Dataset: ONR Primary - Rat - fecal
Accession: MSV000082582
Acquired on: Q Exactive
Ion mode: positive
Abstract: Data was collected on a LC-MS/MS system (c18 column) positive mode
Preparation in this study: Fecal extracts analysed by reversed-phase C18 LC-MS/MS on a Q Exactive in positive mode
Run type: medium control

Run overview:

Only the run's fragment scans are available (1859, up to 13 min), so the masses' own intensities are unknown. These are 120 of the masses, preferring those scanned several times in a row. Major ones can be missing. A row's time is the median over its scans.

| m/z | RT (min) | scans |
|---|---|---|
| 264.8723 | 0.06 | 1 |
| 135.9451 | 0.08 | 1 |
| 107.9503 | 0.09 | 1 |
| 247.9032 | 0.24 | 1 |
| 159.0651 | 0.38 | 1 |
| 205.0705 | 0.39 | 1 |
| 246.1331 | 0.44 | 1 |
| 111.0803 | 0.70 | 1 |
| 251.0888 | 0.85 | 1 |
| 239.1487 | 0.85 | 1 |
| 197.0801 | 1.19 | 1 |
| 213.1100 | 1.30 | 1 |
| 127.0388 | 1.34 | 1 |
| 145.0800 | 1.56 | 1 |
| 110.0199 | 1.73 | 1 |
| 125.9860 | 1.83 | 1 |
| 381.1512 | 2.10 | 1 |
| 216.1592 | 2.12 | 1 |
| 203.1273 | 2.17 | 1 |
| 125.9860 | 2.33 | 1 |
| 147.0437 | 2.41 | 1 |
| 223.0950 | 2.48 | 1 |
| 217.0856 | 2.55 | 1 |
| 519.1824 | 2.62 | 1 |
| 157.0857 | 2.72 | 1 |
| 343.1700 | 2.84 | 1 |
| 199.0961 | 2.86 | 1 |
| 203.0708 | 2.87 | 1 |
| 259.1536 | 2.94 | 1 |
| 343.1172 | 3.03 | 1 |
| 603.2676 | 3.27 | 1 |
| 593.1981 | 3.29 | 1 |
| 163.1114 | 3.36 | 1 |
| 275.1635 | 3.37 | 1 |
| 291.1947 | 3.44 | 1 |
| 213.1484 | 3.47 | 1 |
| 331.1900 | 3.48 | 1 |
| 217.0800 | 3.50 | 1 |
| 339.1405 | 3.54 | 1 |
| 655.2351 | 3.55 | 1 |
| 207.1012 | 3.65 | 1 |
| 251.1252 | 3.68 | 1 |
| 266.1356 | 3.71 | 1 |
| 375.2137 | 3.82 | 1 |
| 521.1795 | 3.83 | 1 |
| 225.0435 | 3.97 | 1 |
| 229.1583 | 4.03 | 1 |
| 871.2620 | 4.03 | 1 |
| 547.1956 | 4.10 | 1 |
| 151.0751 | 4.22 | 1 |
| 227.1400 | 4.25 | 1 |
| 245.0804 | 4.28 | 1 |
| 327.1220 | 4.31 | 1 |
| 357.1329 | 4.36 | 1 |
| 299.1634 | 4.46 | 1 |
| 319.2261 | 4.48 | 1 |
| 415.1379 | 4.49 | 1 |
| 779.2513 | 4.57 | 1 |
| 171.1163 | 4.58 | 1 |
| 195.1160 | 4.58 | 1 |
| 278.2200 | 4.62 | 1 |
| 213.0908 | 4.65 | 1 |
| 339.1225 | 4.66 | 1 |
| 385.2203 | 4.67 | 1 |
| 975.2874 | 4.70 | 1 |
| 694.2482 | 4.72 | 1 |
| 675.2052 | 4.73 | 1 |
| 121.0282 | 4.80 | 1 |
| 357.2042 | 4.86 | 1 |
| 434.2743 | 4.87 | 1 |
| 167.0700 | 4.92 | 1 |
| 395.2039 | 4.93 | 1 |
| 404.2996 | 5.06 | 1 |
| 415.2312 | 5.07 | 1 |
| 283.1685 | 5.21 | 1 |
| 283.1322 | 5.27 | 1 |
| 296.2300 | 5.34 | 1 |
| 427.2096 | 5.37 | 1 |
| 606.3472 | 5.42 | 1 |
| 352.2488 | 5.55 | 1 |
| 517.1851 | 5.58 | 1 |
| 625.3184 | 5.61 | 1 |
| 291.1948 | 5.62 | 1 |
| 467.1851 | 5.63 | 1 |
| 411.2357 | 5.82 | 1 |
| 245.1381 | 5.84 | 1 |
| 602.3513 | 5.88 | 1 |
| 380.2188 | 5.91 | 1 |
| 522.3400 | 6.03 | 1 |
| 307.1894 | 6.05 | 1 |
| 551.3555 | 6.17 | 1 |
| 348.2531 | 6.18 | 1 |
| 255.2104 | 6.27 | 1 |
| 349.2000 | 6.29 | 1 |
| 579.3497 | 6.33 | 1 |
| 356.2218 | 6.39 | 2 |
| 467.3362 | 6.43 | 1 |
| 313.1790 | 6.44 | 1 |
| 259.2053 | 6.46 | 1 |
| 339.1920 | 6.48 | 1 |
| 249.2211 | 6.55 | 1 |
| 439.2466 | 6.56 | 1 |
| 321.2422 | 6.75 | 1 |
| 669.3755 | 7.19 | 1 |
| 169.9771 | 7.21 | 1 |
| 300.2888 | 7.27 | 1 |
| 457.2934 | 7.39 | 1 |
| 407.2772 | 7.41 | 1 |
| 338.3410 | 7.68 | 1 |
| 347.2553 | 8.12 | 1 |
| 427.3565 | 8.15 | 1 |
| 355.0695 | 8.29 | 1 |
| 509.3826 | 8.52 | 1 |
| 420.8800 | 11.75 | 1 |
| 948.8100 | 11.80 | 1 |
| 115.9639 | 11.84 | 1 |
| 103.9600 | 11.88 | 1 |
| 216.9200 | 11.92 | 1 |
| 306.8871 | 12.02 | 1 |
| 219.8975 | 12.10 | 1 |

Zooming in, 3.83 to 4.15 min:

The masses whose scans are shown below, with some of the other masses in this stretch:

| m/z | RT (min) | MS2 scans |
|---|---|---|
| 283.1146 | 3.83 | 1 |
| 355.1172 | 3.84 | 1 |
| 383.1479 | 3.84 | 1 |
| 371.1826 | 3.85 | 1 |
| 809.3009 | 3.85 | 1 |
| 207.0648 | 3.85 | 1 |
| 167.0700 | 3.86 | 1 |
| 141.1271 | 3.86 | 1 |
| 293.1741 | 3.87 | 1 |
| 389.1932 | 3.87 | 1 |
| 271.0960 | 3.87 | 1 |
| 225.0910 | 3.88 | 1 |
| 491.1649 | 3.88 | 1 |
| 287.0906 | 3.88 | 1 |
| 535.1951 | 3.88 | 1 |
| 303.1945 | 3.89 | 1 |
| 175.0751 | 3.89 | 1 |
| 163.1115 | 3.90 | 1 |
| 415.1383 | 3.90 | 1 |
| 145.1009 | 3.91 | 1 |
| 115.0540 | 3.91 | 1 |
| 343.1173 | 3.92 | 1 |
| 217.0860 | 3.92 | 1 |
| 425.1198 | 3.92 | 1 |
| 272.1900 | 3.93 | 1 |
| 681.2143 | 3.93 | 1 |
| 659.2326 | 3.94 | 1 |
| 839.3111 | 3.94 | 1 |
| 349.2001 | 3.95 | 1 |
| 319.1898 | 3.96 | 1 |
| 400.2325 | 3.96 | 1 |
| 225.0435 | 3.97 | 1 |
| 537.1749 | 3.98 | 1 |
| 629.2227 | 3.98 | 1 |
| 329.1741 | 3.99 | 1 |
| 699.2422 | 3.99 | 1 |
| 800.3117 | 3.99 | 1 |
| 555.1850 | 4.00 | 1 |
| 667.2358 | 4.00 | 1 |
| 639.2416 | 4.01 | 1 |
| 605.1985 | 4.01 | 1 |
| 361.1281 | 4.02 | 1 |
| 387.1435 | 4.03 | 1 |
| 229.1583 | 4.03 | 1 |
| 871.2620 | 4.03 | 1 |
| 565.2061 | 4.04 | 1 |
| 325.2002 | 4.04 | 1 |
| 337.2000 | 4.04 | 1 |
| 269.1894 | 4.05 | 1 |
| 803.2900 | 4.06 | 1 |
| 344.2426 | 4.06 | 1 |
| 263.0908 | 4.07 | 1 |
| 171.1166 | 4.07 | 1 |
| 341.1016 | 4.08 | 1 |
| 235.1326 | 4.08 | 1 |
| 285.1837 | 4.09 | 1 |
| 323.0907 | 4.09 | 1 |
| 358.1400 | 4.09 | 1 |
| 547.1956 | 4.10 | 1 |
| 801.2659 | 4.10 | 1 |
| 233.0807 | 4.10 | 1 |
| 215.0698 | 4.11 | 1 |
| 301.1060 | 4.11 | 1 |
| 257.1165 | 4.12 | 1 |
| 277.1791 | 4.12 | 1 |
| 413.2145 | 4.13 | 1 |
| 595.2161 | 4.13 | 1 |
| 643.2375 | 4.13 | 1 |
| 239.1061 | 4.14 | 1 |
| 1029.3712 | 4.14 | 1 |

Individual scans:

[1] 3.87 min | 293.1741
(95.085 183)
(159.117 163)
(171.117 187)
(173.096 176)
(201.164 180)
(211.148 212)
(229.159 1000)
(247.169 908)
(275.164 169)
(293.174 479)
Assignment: Ion C17H25O4+, likely [M+H]+ of C17H24O4; structure open. Confidence 0.96.
Structure candidates for C17H24O4 [M+H]+, most likely first: Aquilarabietic acid K, CC1(C(=O)O)CCCC2(C)C3CCC(=O)CC3C(=O)CC12 0.40 | CC1(C(=O)O)CCCC2(C)C1CCC13OC1C(=O)CCC23 0.06 | CC1(C(=O)O)CCCC2(C)C1CCC1=CC(=O)CCC12O 0.05 | something else 0.49

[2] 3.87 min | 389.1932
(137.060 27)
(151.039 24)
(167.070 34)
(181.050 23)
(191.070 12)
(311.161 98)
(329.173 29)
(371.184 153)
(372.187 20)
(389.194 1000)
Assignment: Ion C20H30NaO6+, likely [M+Na]+ of C20H30O6; structure open. Confidence 0.87.

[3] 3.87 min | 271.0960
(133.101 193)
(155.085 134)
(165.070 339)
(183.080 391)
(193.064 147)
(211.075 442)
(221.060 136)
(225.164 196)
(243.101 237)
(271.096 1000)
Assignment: Assigned product ions: 243.101 C15H15O3+, 211.075 C14H11O2+, 183.080 C13H11O+, 165.070 C13H9+. Composition C16H15O4+; not identified further. Confidence 1.00. Likely class: Stilbenes.

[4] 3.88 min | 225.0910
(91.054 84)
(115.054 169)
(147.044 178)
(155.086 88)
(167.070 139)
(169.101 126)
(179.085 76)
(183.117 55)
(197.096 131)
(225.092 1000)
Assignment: Fragment formulas: 197.096 C14H13O+, 169.101 C13H13+, 155.086 C12H11+, 147.044 C9H7O2+, 115.054 C9H7+, 91.054 C7H7+. Ion C15H13O2+, likely [M+H]+ of C15H12O2; structure open. Confidence 0.72.
Structure candidates for C15H12O2 [M+H]+, most likely first: 3-phenyl-4H-chromen-7-ol, Oc1ccc2c(c1)OC=C(c1ccccc1)C2 0.10 | 2-phenyl-2H-chromen-7-ol, Oc1ccc2c(c1)OC(c1ccccc1)C=C2 (in silico) 0.04 | something else 0.86

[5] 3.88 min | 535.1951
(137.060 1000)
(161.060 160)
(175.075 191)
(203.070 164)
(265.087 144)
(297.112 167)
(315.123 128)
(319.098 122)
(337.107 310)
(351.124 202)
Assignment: Tentatively COc1cc(C2Oc3c(OC)cc(C4Oc5c(OC)cc(C=CC=O)cc5C4CO)cc3C2CO)ccc1O or a related isomer (C30H30O9, [M+H]+). Confidence 0.51.
Structure candidates for C30H30O9 [M+H]+, most likely first: COc1cc(C2Oc3c(OC)cc(C4Oc5c(OC)cc(C=CC=O)cc5C4CO)cc3C2CO)ccc1O 0.43 | something else 0.57

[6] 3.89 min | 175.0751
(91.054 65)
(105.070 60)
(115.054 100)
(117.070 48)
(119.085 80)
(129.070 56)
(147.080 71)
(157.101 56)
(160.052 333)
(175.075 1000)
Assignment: Composition C11H11O2+; not identified further. Confidence 1.00.

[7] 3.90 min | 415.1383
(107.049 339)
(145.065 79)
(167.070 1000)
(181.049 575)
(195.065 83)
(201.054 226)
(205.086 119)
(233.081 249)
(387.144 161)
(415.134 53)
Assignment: Assigned product ions: 387.144 C21H23O7+, 233.081 C13H13O4+, 201.054 C12H9O3+, 181.049 C9H9O4+, 167.070 C9H11O3+, 107.049 C7H7O+. Composition C22H23O8+; not identified further. Confidence 0.99.
Structure candidates, most likely first: COc1cc(C=C(C=O)C(C=O)=Cc2cc(OC)c(O)c(OC)c2)cc(OC)c1O as [M+H]+ 0.19 | C=C(C(=O)c1cc(OC)c(O)c(OC)c1)C(CO)C(=O)c1cc(OC)c(O)c(OC)c1 as [M+H-H2O]+ 0.07 | COc1cc(C2OC(=O)C3C(c4cc(OC)c(O)c(OC)c4)OCC23)cc(OC)c1O as [M+H-H2O]+ (in silico) 0.04 | something else 0.70

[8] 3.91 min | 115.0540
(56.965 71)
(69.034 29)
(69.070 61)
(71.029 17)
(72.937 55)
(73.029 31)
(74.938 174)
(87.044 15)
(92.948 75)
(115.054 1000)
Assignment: Best ion formula, uncertain: C9H7+. Possibly formed in the source.

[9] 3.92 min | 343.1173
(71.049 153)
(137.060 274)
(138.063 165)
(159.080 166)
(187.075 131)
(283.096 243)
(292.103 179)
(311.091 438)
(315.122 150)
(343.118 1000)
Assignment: Composition C19H19O6+; not identified further. Confidence 0.99.

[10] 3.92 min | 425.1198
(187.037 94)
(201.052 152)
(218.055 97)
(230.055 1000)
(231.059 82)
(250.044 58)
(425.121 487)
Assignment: Ion C21H22NaO8+, likely [M+Na]+ of C21H22O8; structure open. Confidence 0.97. Likely class: Organooxygen compounds.
Structure candidates for C21H22O8 [M+Na]+, most likely first: COc1cc(C(=O)C(CO)Oc2c(OC)cc(C=CC=O)cc2OC)ccc1O (in silico) 0.20 | something else 0.80

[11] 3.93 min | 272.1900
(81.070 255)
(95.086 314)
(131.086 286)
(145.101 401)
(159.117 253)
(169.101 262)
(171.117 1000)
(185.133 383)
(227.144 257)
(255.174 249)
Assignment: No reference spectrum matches. Formula: undetermined. By mass alone: 95.086 C7H11+, 81.070 C6H9+.

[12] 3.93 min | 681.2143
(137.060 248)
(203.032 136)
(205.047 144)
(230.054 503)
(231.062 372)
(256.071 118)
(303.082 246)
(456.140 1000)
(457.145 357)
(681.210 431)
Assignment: Ion C33H38NaO14+, likely [M+Na]+ of C33H38O14; structure open. Confidence 0.95.

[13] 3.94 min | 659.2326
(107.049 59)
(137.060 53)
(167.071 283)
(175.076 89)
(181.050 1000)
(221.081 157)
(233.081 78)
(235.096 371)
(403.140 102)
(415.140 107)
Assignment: Appears at about the same time as scan 12, and the two masses fit one molecule, C33H38O14, as [M+Na]+ there and [M+H]+ here. The ion is then C33H39O14+.

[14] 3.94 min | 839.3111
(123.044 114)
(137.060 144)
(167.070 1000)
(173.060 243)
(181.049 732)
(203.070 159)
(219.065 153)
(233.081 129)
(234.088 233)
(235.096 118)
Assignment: Composition C43H51O17+; not identified further. Confidence 0.93.

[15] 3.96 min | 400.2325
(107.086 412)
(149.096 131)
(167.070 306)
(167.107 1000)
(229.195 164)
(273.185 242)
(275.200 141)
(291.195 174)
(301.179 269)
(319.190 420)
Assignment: Ion C20H34NO7+, likely [M+NH4]+ of C20H30O7; structure open. Confidence 0.95.

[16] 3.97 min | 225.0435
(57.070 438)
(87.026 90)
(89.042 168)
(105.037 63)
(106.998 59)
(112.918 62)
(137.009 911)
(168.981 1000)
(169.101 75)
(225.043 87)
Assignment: Best ion formula, uncertain: C8H17OS3+. Confidence 0.68.
Structure candidates for C8H16OS3 [M+H]+, most likely first: CC1(C)CS(=O)CC(C)(C)SS1 (in silico) 0.08 | Foetisulfide A, CCC(C)SSCC=C[S+](C)[O-] 0.05 | CC1(C)CS(=O)C(C)(C)CSS1 (in silico) 0.04 | CC1(C)CSSCC(C)(C)S1=O (in silico) 0.03 | something else 0.80

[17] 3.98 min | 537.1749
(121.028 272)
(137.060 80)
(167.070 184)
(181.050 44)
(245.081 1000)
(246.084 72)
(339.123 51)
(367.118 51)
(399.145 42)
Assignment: Ion C29H29O10+, likely [M+H]+ of C29H28O10; structure open. Confidence 0.73.

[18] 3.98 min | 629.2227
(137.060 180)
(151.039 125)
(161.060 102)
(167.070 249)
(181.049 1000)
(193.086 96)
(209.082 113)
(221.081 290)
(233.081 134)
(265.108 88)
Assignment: Ion C32H37O13+, likely [M+H]+ of C32H36O13; structure open. Confidence 0.93.

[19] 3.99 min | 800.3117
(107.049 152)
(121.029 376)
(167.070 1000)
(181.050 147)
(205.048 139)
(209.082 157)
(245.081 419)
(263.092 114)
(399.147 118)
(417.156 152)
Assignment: Ion C40H50NO16+, likely [M+NH4]+ of C40H46O16; structure open. Confidence 0.92.
Structure candidates for C40H46O16 [M+NH4]+, most likely first: G b S r S acetate, COc1cc(C(OC(C)=O)C(COC(C)=O)Oc2c(OC)cc(C3OCC4C(c5cc(OC)c(OC(C)=O)c(OC)c5)OCC34)cc2OC)ccc1OC(C)=O 0.15 | COc1cc(C2OCC3C(c4cc(OC)c(OC(COC(C)=O)C(OC(C)=O)c5cc(OC)c(OC(C)=O)c(OC)c5)c(OC)c4)OCC23)ccc1OC(C)=O (in silico) 0.03 | something else 0.82

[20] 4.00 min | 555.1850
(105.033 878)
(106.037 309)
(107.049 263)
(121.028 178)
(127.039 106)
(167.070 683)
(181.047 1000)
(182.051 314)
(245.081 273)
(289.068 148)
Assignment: Peaks explained: 245.081 C14H13O4+, 167.070 C9H11O3+, 127.039 C6H7O3+, 121.028 C7H5O2+, 107.049 C7H7O+, 105.033 C7H5O+. Best ion formula, uncertain: C29H31O11+. Confidence 0.61.

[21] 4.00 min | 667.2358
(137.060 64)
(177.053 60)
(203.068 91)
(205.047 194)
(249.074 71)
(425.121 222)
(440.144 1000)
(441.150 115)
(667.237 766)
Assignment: Tentatively COc1cc(C(O)C(CO)Oc2c(OC)cc(C3OCC4C(c5cc(OC)c(O)c(OC)c5)OCC34)cc2OC)cc(OC)c1O or a related isomer (C33H40O13, [M+Na]+). Confidence 0.52.
Structure candidates for C33H40O13 [M+Na]+, most likely first: COc1cc(C(O)C(CO)Oc2c(OC)cc(C3OCC4C(c5cc(OC)c(O)c(OC)c5)OCC34)cc2OC)cc(OC)c1O 0.23 | COc1cc(C2OCC3C(c4cc(OC)c(OC(CO)C(O)c5ccc(OC)c(O)c5OC)c(OC)c4)OCC23)cc(OC)c1O 0.13 | something else 0.64

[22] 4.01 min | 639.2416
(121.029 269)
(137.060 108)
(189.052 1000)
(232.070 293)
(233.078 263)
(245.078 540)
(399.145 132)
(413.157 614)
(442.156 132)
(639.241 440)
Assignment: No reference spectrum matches. Tentative formulas, best first: C33H36N4NaO8+, score 0.09. By mass alone: 137.060 C8H9O2+.

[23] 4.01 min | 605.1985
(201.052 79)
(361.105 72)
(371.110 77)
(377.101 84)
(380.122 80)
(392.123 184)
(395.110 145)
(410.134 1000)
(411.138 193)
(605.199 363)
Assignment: Ion C31H34NaO11+, likely [M+Na]+ of C31H34O11; structure open. Confidence 0.99.
Structure candidates for C31H34O11 [M+Na]+, most likely first: COc1cc(C(=O)C(CO)Oc2c(OC)cc(C3Oc4c(OC)cc(C=CCO)cc4C3CO)cc2OC)ccc1O (in silico) 0.18 | something else 0.82

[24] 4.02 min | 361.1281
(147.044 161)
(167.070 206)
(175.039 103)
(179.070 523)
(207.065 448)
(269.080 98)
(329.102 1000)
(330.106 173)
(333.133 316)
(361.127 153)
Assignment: Ion C19H21O7+, likely [M+H]+ of C19H20O7; structure open. Confidence 0.73.

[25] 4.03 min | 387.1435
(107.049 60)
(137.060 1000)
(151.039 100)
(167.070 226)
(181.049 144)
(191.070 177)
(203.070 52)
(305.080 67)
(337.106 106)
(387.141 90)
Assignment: Composition C21H23O7+; not identified further. Confidence 1.00.

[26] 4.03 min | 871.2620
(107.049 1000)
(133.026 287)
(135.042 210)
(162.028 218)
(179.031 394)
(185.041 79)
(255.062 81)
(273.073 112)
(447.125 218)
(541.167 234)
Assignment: Best ion formula, uncertain: C40H48NaO20+. Confidence 0.51.

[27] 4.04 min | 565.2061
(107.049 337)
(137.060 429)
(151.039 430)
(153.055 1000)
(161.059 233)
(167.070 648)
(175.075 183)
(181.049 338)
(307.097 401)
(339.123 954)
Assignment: Fragments: 339.123 C20H19O5+, 153.055 C8H9O3+. Best ion formula, uncertain: C31H33O10+. Confidence 0.82.

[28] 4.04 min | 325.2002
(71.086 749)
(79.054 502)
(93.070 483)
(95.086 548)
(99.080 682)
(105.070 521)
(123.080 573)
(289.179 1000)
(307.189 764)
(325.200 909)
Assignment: Ion C18H29O5+, likely [M+H]+ of C18H28O5; structure open. Confidence 0.72.

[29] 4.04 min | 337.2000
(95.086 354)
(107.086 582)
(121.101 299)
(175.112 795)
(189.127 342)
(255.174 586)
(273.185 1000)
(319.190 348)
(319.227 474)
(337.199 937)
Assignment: Composition C19H29O5+; not identified further. Confidence 1.00.

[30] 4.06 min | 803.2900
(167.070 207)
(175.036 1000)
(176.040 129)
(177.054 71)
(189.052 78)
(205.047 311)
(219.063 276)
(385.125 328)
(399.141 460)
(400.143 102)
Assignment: Ion C41H48NaO15+, likely [M+Na]+ of C41H48O15; structure open. Confidence 0.85.
Structure candidates for C41H48O15 [M+Na]+, most likely first: COc1cc(C(O)C(CO)Oc2ccc(C(O)C(CO)Oc3c(OC)cc(C4Oc5c(OC)cc(C=CCO)cc5C4CO)cc3OC)cc2OC)ccc1O (in silico) 0.21 | something else 0.79

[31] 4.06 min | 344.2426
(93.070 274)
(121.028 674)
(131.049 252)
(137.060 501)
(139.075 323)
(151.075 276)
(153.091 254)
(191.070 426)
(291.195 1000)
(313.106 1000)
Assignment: Best ion formula, uncertain: C18H34NO5+. Confidence 0.69.

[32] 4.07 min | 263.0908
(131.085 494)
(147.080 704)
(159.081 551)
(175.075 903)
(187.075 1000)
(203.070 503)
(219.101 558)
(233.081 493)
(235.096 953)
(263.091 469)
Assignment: Fragment formulas: 235.096 C13H15O4+, 187.075 C12H11O2+. Composition C14H15O5+; not identified further. Confidence 1.00.

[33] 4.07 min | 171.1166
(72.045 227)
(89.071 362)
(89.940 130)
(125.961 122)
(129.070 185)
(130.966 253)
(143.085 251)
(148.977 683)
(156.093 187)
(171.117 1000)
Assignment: Best ion formula, uncertain: C13H15+. Possibly formed in the source.

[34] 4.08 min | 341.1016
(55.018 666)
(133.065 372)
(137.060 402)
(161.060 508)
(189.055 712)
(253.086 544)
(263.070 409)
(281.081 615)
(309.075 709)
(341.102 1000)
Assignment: Composition C19H17O6+; not identified further. Confidence 1.00.

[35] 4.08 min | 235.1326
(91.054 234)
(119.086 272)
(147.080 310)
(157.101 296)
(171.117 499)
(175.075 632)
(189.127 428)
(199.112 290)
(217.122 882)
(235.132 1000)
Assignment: Fragments: 217.122 C14H17O2+, 189.127 C13H17O+, 175.075 C11H11O2+, 171.117 C13H15+. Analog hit: a known compound | C=C1C(=O)OC2C1CCC(C)C(CCC(=O)O)C2(C)O | [M+H-2H2O]+ | delta -12.0000 | -C. 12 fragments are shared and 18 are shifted. Ion formula C14H19O3+. The formula is firmer than the structure.

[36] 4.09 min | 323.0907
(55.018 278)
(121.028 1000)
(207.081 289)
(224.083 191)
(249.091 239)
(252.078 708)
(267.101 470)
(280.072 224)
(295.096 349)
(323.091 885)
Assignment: Peaks explained: 295.096 C18H15O4+, 267.101 C17H15O3+, 121.028 C7H5O2+. Composition C19H15O5+; not identified further. Confidence 0.99.

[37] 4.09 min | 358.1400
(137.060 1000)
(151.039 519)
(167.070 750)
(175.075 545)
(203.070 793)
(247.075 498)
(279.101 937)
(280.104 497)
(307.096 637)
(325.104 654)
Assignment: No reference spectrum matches. Tentative formulas, best first: C18H20N3O5+, score 0.10.

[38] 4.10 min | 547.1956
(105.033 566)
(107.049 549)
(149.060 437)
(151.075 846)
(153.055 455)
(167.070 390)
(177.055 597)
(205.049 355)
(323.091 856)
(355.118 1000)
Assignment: Best ion formula, uncertain: C31H31O9+. Another ion of the same compound would help confirm this. Confidence 0.80.

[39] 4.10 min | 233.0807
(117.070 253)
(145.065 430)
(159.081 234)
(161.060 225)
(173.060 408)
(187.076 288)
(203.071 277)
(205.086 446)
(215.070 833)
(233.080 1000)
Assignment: Assigned ions: 215.070 C13H11O3+, 205.086 C12H13O3+. Composition C13H13O4+; not identified further. Confidence 1.00.

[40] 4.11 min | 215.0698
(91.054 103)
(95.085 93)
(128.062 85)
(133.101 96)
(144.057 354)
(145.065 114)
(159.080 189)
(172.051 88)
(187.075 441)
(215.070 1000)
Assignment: Assigned ions: 187.075 C12H11O2+, 159.080 C11H11O+, 145.065 C10H9O+, 91.054 C7H7+. Composition C13H11O3+; not identified further. Confidence 1.00.

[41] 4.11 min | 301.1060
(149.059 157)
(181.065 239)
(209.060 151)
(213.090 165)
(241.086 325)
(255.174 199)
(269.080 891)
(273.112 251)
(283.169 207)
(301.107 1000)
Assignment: Composition C17H17O5+; not identified further. Confidence 1.00.

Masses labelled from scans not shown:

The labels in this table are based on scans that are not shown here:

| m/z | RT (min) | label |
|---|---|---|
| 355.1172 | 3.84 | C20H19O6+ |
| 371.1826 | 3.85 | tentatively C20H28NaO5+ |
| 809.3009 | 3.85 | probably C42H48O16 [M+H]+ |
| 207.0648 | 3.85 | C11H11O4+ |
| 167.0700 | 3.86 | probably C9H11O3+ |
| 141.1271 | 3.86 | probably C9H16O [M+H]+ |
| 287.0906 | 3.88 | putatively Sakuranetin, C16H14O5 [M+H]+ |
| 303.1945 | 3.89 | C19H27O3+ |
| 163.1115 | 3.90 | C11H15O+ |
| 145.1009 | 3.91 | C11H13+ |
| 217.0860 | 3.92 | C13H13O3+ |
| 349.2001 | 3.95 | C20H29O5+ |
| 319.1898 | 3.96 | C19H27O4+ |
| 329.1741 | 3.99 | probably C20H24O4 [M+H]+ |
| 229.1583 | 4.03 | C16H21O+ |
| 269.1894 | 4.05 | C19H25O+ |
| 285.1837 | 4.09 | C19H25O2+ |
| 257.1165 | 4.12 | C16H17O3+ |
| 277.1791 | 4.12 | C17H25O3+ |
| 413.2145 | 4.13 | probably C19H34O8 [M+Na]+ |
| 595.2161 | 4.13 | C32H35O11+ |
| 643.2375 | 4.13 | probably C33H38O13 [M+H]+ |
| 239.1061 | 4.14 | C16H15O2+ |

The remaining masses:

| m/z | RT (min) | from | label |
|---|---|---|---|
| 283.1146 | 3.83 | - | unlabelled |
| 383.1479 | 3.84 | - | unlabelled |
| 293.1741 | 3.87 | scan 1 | probably C17H24O4 [M+H]+ |
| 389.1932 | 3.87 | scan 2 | probably C20H30O6 [M+Na]+ |
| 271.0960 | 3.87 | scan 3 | C16H15O4+ |
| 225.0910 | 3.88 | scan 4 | probably C15H12O2 [M+H]+ |
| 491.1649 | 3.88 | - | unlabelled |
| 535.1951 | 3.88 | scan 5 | tentatively COc1cc(C2Oc3c(OC)cc(C4Oc5c(OC)cc(C=CC=O)cc5C4CO)cc3C2CO)ccc1O or an isomer, C30H30O9 [M+H]+ |
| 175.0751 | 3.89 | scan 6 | C11H11O2+ |
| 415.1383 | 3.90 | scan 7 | C22H23O8+ |
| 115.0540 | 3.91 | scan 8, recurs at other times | tentatively C9H7+ (perhaps background, or a peak's tail) |
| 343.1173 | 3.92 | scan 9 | C19H19O6+ |
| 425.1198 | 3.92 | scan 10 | probably C21H22O8 [M+Na]+ |
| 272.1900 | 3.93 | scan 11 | unlabelled |
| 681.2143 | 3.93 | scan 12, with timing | probably [M+Na]+ of the molecule that gives 659.2326 (C33H38O14) |
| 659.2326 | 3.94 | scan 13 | probably C33H38O14 [M+H]+ |
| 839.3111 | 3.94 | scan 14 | C43H51O17+ |
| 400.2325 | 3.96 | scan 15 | probably C20H30O7 [M+NH4]+ |
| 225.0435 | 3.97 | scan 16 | tentatively C8H17OS3+ |
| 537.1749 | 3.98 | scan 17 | probably C29H28O10 [M+H]+ |
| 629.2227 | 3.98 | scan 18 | probably C32H36O13 [M+H]+ |
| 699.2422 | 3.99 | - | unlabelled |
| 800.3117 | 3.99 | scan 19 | probably C40H46O16 [M+NH4]+ |
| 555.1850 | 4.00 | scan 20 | tentatively C29H31O11+ |
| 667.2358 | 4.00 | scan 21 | tentatively COc1cc(C(O)C(CO)Oc2c(OC)cc(C3OCC4C(c5cc(OC)c(O)c(OC)c5)OCC34)cc2OC)cc(OC)c1O or an isomer, C33H40O13 [M+Na]+ |
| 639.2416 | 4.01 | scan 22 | unlabelled |
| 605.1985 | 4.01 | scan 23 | probably C31H34O11 [M+Na]+ |
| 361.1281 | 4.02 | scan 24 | probably C19H20O7 [M+H]+ |
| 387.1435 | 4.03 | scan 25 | C21H23O7+ |
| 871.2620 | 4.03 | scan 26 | tentatively C40H48NaO20+ |
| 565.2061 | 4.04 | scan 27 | tentatively C31H33O10+ |
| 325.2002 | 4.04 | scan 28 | probably C18H28O5 [M+H]+ |
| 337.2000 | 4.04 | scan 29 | C19H29O5+ |
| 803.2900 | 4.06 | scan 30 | probably C41H48O15 [M+Na]+ |
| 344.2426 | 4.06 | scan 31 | tentatively C18H34NO5+ |
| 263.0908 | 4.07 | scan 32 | C14H15O5+ |
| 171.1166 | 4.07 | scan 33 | tentatively C13H15+ |
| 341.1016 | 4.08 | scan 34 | C19H17O6+ |
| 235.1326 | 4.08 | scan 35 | C14H19O3+ |
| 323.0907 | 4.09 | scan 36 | C19H15O5+ |
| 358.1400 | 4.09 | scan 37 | unlabelled |
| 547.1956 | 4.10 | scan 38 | tentatively C31H31O9+ |
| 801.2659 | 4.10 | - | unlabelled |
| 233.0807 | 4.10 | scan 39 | C13H13O4+ |
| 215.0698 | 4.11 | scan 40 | C13H11O3+ |
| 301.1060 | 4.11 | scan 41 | C17H17O5+ |
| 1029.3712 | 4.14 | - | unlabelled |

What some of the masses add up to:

- At 3.94 min, 2 masses probably come from one molecule, C33H38O14: 659.2326 [M+H]+ and 681.2143 [M+Na]+.